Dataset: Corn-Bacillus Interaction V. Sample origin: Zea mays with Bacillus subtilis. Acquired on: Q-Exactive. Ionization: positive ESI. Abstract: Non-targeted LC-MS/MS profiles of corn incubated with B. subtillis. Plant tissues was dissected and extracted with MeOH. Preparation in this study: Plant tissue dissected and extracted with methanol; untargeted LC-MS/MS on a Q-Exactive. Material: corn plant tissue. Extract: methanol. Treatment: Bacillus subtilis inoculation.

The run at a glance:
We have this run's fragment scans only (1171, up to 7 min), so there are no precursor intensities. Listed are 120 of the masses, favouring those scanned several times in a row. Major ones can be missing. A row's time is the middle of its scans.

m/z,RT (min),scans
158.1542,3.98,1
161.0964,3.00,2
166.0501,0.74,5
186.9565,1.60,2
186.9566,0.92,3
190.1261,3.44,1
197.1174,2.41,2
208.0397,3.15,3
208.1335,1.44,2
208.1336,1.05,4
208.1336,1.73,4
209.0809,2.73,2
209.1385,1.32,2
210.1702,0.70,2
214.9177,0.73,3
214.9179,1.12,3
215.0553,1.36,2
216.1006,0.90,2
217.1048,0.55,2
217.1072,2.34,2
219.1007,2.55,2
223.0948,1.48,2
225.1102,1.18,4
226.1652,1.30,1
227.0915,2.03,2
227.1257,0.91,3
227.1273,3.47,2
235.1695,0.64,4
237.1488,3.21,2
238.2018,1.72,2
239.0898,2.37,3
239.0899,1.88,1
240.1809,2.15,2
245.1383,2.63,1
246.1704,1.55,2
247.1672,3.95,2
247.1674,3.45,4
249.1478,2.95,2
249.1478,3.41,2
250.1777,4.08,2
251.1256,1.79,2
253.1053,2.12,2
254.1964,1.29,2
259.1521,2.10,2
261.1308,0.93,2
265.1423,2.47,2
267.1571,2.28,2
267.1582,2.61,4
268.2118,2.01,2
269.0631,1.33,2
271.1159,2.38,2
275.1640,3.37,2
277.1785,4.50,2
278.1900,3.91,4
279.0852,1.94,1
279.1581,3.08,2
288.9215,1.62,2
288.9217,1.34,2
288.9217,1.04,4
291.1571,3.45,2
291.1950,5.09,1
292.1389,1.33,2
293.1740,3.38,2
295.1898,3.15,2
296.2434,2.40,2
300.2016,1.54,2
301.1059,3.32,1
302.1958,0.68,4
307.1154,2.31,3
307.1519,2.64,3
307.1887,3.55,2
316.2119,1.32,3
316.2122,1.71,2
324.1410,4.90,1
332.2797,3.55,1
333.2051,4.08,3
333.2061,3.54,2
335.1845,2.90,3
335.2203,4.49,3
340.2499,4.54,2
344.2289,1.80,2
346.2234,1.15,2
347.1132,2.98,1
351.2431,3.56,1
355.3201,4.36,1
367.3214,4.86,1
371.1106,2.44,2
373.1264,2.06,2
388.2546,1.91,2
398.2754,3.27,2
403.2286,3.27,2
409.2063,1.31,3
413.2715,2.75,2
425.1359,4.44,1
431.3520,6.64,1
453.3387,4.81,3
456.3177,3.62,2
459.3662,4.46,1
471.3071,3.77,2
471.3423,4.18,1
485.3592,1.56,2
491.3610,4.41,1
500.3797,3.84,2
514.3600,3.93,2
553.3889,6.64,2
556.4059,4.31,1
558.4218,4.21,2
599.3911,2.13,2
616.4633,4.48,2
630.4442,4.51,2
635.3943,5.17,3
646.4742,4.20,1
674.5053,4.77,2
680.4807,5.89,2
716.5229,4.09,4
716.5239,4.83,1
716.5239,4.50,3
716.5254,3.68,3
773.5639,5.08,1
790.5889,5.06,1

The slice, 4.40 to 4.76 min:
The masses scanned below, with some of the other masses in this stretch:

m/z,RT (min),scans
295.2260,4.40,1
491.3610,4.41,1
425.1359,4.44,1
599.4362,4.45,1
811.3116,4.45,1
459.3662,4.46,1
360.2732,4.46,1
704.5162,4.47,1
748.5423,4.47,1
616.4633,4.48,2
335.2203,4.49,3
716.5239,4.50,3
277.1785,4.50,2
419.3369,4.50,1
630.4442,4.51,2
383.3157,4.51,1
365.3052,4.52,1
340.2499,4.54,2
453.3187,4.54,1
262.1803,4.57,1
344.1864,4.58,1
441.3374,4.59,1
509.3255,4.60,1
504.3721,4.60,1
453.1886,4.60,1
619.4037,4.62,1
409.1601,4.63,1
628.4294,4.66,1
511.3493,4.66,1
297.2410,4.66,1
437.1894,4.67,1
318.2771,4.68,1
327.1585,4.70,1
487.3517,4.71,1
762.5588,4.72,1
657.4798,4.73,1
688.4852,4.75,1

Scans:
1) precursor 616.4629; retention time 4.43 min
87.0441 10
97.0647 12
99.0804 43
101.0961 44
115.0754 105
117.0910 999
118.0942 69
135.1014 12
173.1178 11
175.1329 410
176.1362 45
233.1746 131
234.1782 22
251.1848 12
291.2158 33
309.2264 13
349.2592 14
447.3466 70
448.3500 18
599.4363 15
[M+NH4]+ of C30H62O11: PPG (10), CC(O)COC(C)COC(C)COC(C)COC(C)COC(C)COC(C)COC(C)COC(C)COC(C)CO, or an isomer much like it. Class: Organooxygen compounds.
Ranked candidates for C30H62O11 [M+NH4]+:
- PPG (10), CC(O)COC(C)COC(C)COC(C)COC(C)COC(C)COC(C)COC(C)COC(C)COC(C)CO, p=0.48
- CC(O)COC(C)COC(C)COC(C)COC(C)COCC(C)OCC(C)OCC(C)OCC(C)OCC(C)O, p=0.10
- none of these, p=0.42
Assigned peaks:
- 99.0804 C6H11O+
- 101.0961 C6H13O+
- 115.0754 C6H11O2+
- 117.0910 C6H13O2+
- 175.1329 C9H19O3+
- 233.1746 C12H25O4+

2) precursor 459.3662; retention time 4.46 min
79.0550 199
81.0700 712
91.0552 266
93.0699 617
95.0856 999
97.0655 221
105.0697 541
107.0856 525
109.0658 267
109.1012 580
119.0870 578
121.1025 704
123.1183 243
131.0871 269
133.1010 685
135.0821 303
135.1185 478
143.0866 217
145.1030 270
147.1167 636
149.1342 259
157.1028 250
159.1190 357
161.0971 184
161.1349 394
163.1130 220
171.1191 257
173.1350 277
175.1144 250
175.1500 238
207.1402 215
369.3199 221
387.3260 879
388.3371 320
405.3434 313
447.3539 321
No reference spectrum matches. No formula scored well. By mass alone: 147.1167 C11H15+, 143.0866 C11H11+, 133.1010 C10H13+, 109.1012 C8H13+, 109.0658 C7H9O+, 107.0856 C8H11+, 105.0697 C8H9+, 97.0655 C6H9O+, 95.0856 C7H11+, 93.0699 C7H9+, 91.0552 C7H7+, 81.0700 C6H9+, 79.0550 C6H7+. Often a marker: 91.0552 (benzyl or tropylium); isomers are possible.

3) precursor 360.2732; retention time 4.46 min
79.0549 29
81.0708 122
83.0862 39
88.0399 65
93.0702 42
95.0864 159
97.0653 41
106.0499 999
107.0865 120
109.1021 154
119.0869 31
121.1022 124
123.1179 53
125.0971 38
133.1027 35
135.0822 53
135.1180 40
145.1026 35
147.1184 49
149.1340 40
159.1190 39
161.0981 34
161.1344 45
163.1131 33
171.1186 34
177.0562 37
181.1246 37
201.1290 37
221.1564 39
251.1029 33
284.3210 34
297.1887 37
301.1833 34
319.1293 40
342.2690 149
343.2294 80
Likely formula C19H37NO5 ([M+H]+, ion C19H38NO5+).
Assigned peaks:
- 81.0708 C6H9+
- 88.0399 C3H6NO2+
- 93.0702 C7H9+
- 95.0864 C7H11+
- 97.0653 C6H9O+
- 106.0499 C3H8NO3+
- 107.0865 C8H11+
- 109.1021 C8H13+
- 121.1022 C9H13+
- 123.1179 C9H15+

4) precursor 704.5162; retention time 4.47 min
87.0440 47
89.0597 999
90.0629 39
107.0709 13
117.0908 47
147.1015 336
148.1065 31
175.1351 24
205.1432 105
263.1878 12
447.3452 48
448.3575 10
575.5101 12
Likely formula C34H70O13 ([M+NH4]+, ion C34H74NO13+). Class: Organooxygen compounds.
Assigned peaks:
- 87.0440 C4H7O2+
- 89.0597 C4H9O2+
- 117.0908 C6H13O2+
- 147.1015 C7H15O3+
- 205.1432 C10H21O4+

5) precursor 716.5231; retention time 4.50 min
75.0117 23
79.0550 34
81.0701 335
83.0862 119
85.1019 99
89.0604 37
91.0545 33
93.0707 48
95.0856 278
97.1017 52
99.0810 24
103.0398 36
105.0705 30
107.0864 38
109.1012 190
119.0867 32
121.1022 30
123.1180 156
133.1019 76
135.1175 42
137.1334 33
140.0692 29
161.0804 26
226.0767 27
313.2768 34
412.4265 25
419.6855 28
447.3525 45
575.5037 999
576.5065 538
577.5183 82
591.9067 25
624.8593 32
Level 3: PE 34:2 | C39H74NO8P | [M+H]+.
Assigned peaks:
- 81.0701 C6H9+
- 83.0862 C6H11+
- 85.1019 C6H13+
- 93.0707 C7H9+
- 95.0856 C7H11+
- 97.1017 C7H13+
- 109.1012 C8H13+
- 133.1019 C10H13+
- 135.1175 C10H15+
- 575.5037 C37H67O4+
- 577.5183 C37H69O4+

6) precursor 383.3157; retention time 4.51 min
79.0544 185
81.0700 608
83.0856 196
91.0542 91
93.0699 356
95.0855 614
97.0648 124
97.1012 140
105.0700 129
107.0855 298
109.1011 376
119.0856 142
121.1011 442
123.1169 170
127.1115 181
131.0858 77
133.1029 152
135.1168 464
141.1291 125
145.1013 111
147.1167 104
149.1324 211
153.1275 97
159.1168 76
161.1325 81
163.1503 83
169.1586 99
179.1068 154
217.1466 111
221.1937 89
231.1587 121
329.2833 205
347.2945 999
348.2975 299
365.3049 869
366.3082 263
Likely formula C23H42O4 ([M+H]+, ion C23H43O4+).
Assigned peaks:
- 79.0544 C6H7+
- 81.0700 C6H9+
- 83.0856 C6H11+
- 91.0542 C7H7+
- 93.0699 C7H9+
- 95.0855 C7H11+
- 97.0648 C6H9O+
- 97.1012 C7H13+
- 105.0700 C8H9+
- 107.0855 C8H11+
- 109.1011 C8H13+
- 119.0856 C9H11+
- 121.1011 C9H13+
- 123.1169 C9H15+
- 127.1115 C8H15O+
- 131.0858 C10H11+
- 135.1168 C10H15+
- 145.1013 C11H13+
- 147.1167 C11H15+
- 149.1324 C11H17+
- 153.1275 C10H17O+
- 159.1168 C12H15+
- 161.1325 C12H17+
- 169.1586 C11H21O+
- 179.1068 C11H15O2+
- 231.1587 C12H23O4+
- 329.2833 C23H37O+ loss of 3 H2O
- 347.2945 C23H39O2+ loss of 2 H2O
- 365.3049 C23H41O3+ loss of H2O

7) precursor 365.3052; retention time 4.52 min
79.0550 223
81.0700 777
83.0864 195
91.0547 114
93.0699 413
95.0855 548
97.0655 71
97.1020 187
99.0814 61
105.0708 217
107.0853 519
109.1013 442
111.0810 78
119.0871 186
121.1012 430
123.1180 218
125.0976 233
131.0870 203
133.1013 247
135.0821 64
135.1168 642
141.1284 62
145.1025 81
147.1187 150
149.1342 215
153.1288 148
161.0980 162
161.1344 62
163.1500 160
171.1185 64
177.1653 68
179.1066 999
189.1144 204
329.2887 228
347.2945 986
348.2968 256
Elutes with scan 6, and the two masses fit one molecule, C23H42O4, as [M+H]+ there and [M+H-H2O]+ here. The ion is then C23H41O3+.
Assigned peaks:
- 79.0550 C6H7+
- 81.0700 C6H9+
- 83.0864 C6H11+
- 91.0547 C7H7+
- 93.0699 C7H9+
- 95.0855 C7H11+
- 97.0655 C6H9O+
- 97.1020 C7H13+
- 99.0814 C6H11O+
- 105.0708 C8H9+
- 107.0853 C8H11+
- 109.1013 C8H13+
- 111.0810 C7H11O+
- 121.1012 C9H13+
- 133.1013 C10H13+
- 135.1168 C10H15+
- 141.1284 C9H17O+
- 179.1066 C11H15O2+
- 347.2945 C23H39O2+ loss of H2O

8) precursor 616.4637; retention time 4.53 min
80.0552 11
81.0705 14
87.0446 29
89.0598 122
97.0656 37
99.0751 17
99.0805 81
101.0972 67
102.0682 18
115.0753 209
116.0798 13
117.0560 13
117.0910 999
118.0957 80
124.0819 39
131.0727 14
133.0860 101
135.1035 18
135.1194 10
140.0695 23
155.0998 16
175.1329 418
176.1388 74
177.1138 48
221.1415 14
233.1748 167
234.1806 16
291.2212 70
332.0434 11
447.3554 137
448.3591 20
[M+NH4]+ of C30H62O11: PPG (10), CC(O)COC(C)COC(C)COC(C)COC(C)COC(C)COC(C)COC(C)COC(C)COC(C)CO, or an isomer much like it. Class: Organooxygen compounds.
Ranked candidates for C30H62O11 [M+NH4]+:
- PPG (10), CC(O)COC(C)COC(C)COC(C)COC(C)COC(C)COC(C)COC(C)COC(C)COC(C)CO, p=0.46
- CC(O)COC(C)COC(C)COC(C)COC(C)COCC(C)OCC(C)OCC(C)OCC(C)OCC(C)O, p=0.10
- none of these, p=0.44
Assigned peaks:
- 89.0598 C4H9O2+
- 99.0805 C6H11O+
- 115.0753 C6H11O2+
- 117.0910 C6H13O2+
- 133.0860 C6H13O3+
- 175.1329 C9H19O3+
- 233.1748 C12H25O4+

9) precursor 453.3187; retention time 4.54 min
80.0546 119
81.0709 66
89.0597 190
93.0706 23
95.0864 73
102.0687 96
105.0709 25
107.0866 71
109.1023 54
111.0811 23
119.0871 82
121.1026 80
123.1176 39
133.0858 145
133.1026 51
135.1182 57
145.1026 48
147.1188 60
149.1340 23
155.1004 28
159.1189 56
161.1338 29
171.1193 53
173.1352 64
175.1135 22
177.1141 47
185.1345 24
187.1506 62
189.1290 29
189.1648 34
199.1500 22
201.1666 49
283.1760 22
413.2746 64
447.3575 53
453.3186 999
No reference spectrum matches. No formula scored well. By mass alone: 123.1176 C9H15+, 111.0811 C7H11O+, 105.0709 C8H9+, 95.0864 C7H11+, 93.0706 C7H9+, 89.0597 C4H9O2+, 81.0709 C6H9+. Often a marker: 89.0597 (polyethylene glycol unit); isomers are possible.

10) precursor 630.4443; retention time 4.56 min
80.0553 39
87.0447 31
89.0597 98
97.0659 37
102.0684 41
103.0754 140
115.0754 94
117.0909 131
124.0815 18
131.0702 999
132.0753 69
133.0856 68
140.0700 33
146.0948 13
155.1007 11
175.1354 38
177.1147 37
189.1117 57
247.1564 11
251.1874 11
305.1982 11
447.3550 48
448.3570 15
Likely formula C30H60O12 ([M+NH4]+, ion C30H64NO12+).
Ranked candidates for C30H60O12 [M+NH4]+:
- CC(O)COC(C)COC(C)COC(C)COC(C)COC(C)COC(C)COC(C)COC(C)COC(C)C(=O)O (in silico), p=0.09
- CC(O)COC(C)COC(C)COC(C)COC(C)COC(C)COC(C)COC(C)COC(C)COCCC(=O)O, p=0.06
- none of these, p=0.85
Assigned peaks:
- 89.0597 C4H9O2+
- 103.0754 C5H11O2+
- 115.0754 C6H11O2+
- 117.0909 C6H13O2+
- 131.0702 C6H11O3+
- 133.0856 C6H13O3+
- 189.1117 C9H17O4+

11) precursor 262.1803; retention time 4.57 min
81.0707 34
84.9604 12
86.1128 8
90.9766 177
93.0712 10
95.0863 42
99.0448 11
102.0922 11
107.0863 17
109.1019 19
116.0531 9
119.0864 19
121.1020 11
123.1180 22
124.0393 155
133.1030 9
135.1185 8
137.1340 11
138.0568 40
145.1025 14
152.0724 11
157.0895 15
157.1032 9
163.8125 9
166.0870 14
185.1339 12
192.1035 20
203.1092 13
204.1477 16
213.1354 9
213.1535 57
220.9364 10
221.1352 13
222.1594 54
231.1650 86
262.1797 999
Likely formula C16H23NO2 ([M+H]+, ion C16H24NO2+).

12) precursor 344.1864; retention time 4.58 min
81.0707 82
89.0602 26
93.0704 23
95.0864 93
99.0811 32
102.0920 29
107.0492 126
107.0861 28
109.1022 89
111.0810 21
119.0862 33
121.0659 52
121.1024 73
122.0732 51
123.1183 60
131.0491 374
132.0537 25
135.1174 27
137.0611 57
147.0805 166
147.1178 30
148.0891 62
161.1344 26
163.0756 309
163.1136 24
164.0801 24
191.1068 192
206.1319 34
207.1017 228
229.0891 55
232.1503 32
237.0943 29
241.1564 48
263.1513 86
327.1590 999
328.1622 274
Likely formula C20H22O4 ([M+NH4]+, ion C20H26NO4+).
Assigned peaks:
- 81.0707 C6H9+
- 95.0864 C7H11+
- 107.0492 C7H7O+
- 109.1022 C8H13+
- 121.0659 C8H9O+
- 131.0491 C9H7O+
- 147.0805 C10H11O+
- 163.0756 C10H11O2+
- 191.1068 C12H15O2+
- 207.1017 C12H15O3+
- 327.1590 C20H23O4+ loss of NH3

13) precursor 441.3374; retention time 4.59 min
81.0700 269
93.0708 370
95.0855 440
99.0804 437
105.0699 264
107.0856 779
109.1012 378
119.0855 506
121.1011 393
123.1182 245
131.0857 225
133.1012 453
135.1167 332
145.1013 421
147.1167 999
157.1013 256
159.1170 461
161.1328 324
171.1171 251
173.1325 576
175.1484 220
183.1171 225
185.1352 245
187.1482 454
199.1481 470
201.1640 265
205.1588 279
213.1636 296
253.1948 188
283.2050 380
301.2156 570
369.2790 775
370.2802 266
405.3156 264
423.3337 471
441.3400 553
Level 3: related to the [M+H]+ ion of 9-acetyl-17-hydroxy-10,14-dimethyl-20-oxahexacyclo[11.9.0.0<2,10>.0<4,9>.0<14, 19>.0<19,21>]docosane, CC(=O)C12CCCCC1CC1C3CC4OC45CC(O)CCC5(C)C3CCC12C, with +C4H6 (+54.0470 Da). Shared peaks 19, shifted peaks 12. Formula C29H44O3, [M+H]+. The link is tentative.
Assigned peaks:
- 81.0700 C6H9+
- 93.0708 C7H9+
- 95.0855 C7H11+
- 105.0699 C8H9+
- 107.0856 C8H11+
- 109.1012 C8H13+
- 119.0855 C9H11+
- 121.1011 C9H13+
- 131.0857 C10H11+
- 133.1012 C10H13+
- 135.1167 C10H15+
- 145.1013 C11H13+
- 147.1167 C11H15+
- 157.1013 C12H13+
- 159.1170 C12H15+
- 161.1328 C12H17+
- 171.1171 C13H15+
- 173.1325 C13H17+
- 175.1484 C13H19+
- 183.1171 C14H15+
- 187.1482 C14H19+
- 199.1481 C15H19+
- 201.1640 C15H21+
- 205.1588 C14H21O+
- 213.1636 C16H21+
- 253.1948 C19H25+
- 369.2790 C25H37O2+ loss of C4H8O
- 405.3156 C29H41O+ loss of 2 H2O
- 441.3400 C29H45O3+ (precursor)

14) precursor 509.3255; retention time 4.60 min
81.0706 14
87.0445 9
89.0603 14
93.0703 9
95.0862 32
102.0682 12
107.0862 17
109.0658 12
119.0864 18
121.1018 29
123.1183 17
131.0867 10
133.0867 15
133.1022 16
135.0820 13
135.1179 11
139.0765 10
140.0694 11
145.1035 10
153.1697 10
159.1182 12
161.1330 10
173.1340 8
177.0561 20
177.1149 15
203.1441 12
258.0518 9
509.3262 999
Likely formula C30H46O5 ([M+Na]+, ion C30H46NaO5+). This ion alone may not settle the call.
Assigned peaks:
- 81.0706 C6H9+
- 87.0445 C4H7O2+
- 93.0703 C7H9+
- 95.0862 C7H11+
- 107.0862 C8H11+
- 109.0658 C7H9O+
- 119.0864 C9H11+
- 121.1018 C9H13+
- 133.1022 C10H13+
- 135.1179 C10H15+
- 161.1330 C12H17+
- 203.1441 C14H19O+
- 509.3262 C30H46NaO5+ (precursor)

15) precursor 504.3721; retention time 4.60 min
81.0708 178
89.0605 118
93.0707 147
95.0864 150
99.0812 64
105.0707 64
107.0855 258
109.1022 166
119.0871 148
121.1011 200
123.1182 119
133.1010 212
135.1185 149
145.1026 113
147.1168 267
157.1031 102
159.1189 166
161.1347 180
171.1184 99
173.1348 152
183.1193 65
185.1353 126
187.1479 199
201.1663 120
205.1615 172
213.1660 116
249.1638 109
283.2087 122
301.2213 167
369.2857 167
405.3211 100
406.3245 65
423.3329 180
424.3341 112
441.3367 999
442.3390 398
Elutes with scan 14, and together they fit one molecule, C30H46O5, as [M+Na]+ there and [M+NH4]+ here. So this ion is probably C30H50NO5+.
Assigned peaks:
- 81.0708 C6H9+
- 93.0707 C7H9+
- 95.0864 C7H11+
- 99.0812 C6H11O+
- 105.0707 C8H9+
- 107.0855 C8H11+
- 109.1022 C8H13+
- 121.1011 C9H13+
- 133.1010 C10H13+
- 147.1168 C11H15+
- 187.1479 C14H19+
- 249.1638 C19H21+
- 405.3211 C25H43NO3+•
- 423.3329 C25H45NO4+•
- 424.3341 C29H44O2+•
- 441.3367 C29H45O3+ loss of CH5NO2

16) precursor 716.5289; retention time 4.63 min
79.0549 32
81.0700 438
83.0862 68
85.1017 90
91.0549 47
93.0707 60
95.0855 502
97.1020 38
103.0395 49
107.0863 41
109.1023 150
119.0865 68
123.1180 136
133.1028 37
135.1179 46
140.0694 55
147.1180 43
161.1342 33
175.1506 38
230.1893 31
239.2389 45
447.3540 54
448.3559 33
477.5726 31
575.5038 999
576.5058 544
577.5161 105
Ion formula C39H75NO8P+; adduct and structure open.
Assigned peaks:
- 81.0700 C6H9+
- 83.0862 C6H11+
- 85.1017 C6H13+
- 91.0549 C7H7+
- 93.0707 C7H9+
- 95.0855 C7H11+
- 103.0395 C4H7O3+
- 107.0863 C8H11+
- 119.0865 C9H11+
- 135.1179 C10H15+
- 575.5038 C37H67O4+
- 577.5161 C37H69O4+

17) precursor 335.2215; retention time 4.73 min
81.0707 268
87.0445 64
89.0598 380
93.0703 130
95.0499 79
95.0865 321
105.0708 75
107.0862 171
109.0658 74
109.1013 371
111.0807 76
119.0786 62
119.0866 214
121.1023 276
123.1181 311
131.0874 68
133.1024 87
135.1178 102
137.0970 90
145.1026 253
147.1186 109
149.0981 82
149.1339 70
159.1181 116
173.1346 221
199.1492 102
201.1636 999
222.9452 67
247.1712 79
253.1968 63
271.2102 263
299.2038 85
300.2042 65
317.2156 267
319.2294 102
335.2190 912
Likely formula C20H30O4 ([M+H]+, ion C20H31O4+).
Ranked candidates for C20H30O4 [M+H]+:
- CC(C)C1(O)C=C2C(=O)CC3C(C)(C(=O)O)CCCC3(C)C2CC1, p=0.08
- CC1(C(=O)O)CCCC2(C)C3CC4OC(C)(C)C4(O)C=C3CCC12, p=0.04
- none of these, p=0.88
Assigned peaks:
- 81.0707 C6H9+
- 87.0445 C4H7O2+
- 93.0703 C7H9+
- 95.0499 C6H7O+
- 95.0865 C7H11+
- 105.0708 C8H9+
- 107.0862 C8H11+
- 109.0658 C7H9O+
- 109.1013 C8H13+
- 111.0807 C7H11O+
- 119.0866 C9H11+
- 135.1178 C10H15+
- 137.0970 C9H13O+
- 199.1492 C15H19+
- 201.1636 C15H21+
- 253.1968 C19H25+
- 335.2190 C20H31O4+ (precursor)

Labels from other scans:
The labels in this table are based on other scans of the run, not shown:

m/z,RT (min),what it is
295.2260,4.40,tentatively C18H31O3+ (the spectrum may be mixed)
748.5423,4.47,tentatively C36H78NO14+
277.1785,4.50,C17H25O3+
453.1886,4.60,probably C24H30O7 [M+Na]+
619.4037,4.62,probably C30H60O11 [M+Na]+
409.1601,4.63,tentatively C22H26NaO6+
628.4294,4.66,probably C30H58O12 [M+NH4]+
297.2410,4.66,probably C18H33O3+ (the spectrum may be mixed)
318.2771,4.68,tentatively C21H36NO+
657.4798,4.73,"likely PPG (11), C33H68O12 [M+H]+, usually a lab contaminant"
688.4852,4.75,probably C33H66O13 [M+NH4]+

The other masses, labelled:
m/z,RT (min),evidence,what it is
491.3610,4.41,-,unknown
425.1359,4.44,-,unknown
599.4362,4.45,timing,"probably [M+H]+ of the molecule that gives 616.4633 (PPG (10) or an isomer), usually a lab contaminant"
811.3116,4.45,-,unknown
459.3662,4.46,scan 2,unknown
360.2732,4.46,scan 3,probably C19H37NO5 [M+H]+
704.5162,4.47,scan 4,probably C34H70O13 [M+NH4]+
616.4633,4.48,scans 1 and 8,"PPG (10) or an isomer, C30H62O11 [M+NH4]+, usually a lab contaminant"
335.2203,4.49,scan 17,probably C20H30O4 [M+H]+
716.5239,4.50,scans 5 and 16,"PE 34:2, C39H74NO8P [M+H]+"
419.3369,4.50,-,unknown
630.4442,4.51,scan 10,probably C30H60O12 [M+NH4]+
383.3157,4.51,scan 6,probably C23H42O4 [M+H]+
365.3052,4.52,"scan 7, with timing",probably [M+H-H2O]+ of the molecule that gives 383.3157 (C23H42O4)
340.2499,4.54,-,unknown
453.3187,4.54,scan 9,unknown
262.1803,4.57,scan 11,probably C16H23NO2 [M+H]+
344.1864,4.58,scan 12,probably C20H22O4 [M+NH4]+
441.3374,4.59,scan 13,probably C29H44O3 [M+H]+
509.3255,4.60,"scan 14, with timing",probably [M+Na]+ of the molecule that gives 504.3721 (C30H46O5)
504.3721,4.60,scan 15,probably C30H46O5 [M+NH4]+
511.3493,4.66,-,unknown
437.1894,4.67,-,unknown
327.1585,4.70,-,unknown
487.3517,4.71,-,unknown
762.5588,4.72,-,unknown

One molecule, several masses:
- At 4.48 min, 2 masses probably come from one molecule, PPG (10) or an isomer (C30H62O11), usually a lab contaminant: 616.4633 [M+NH4]+ and 599.4362 [M+H]+.
- At 4.51 min, 2 masses probably come from one molecule, C23H42O4: 383.3157 [M+H]+ and 365.3052 [M+H-H2O]+.
- At 4.60 min, 2 masses probably come from one molecule, C30H46O5: 504.3721 [M+NH4]+ and 509.3255 [M+Na]+.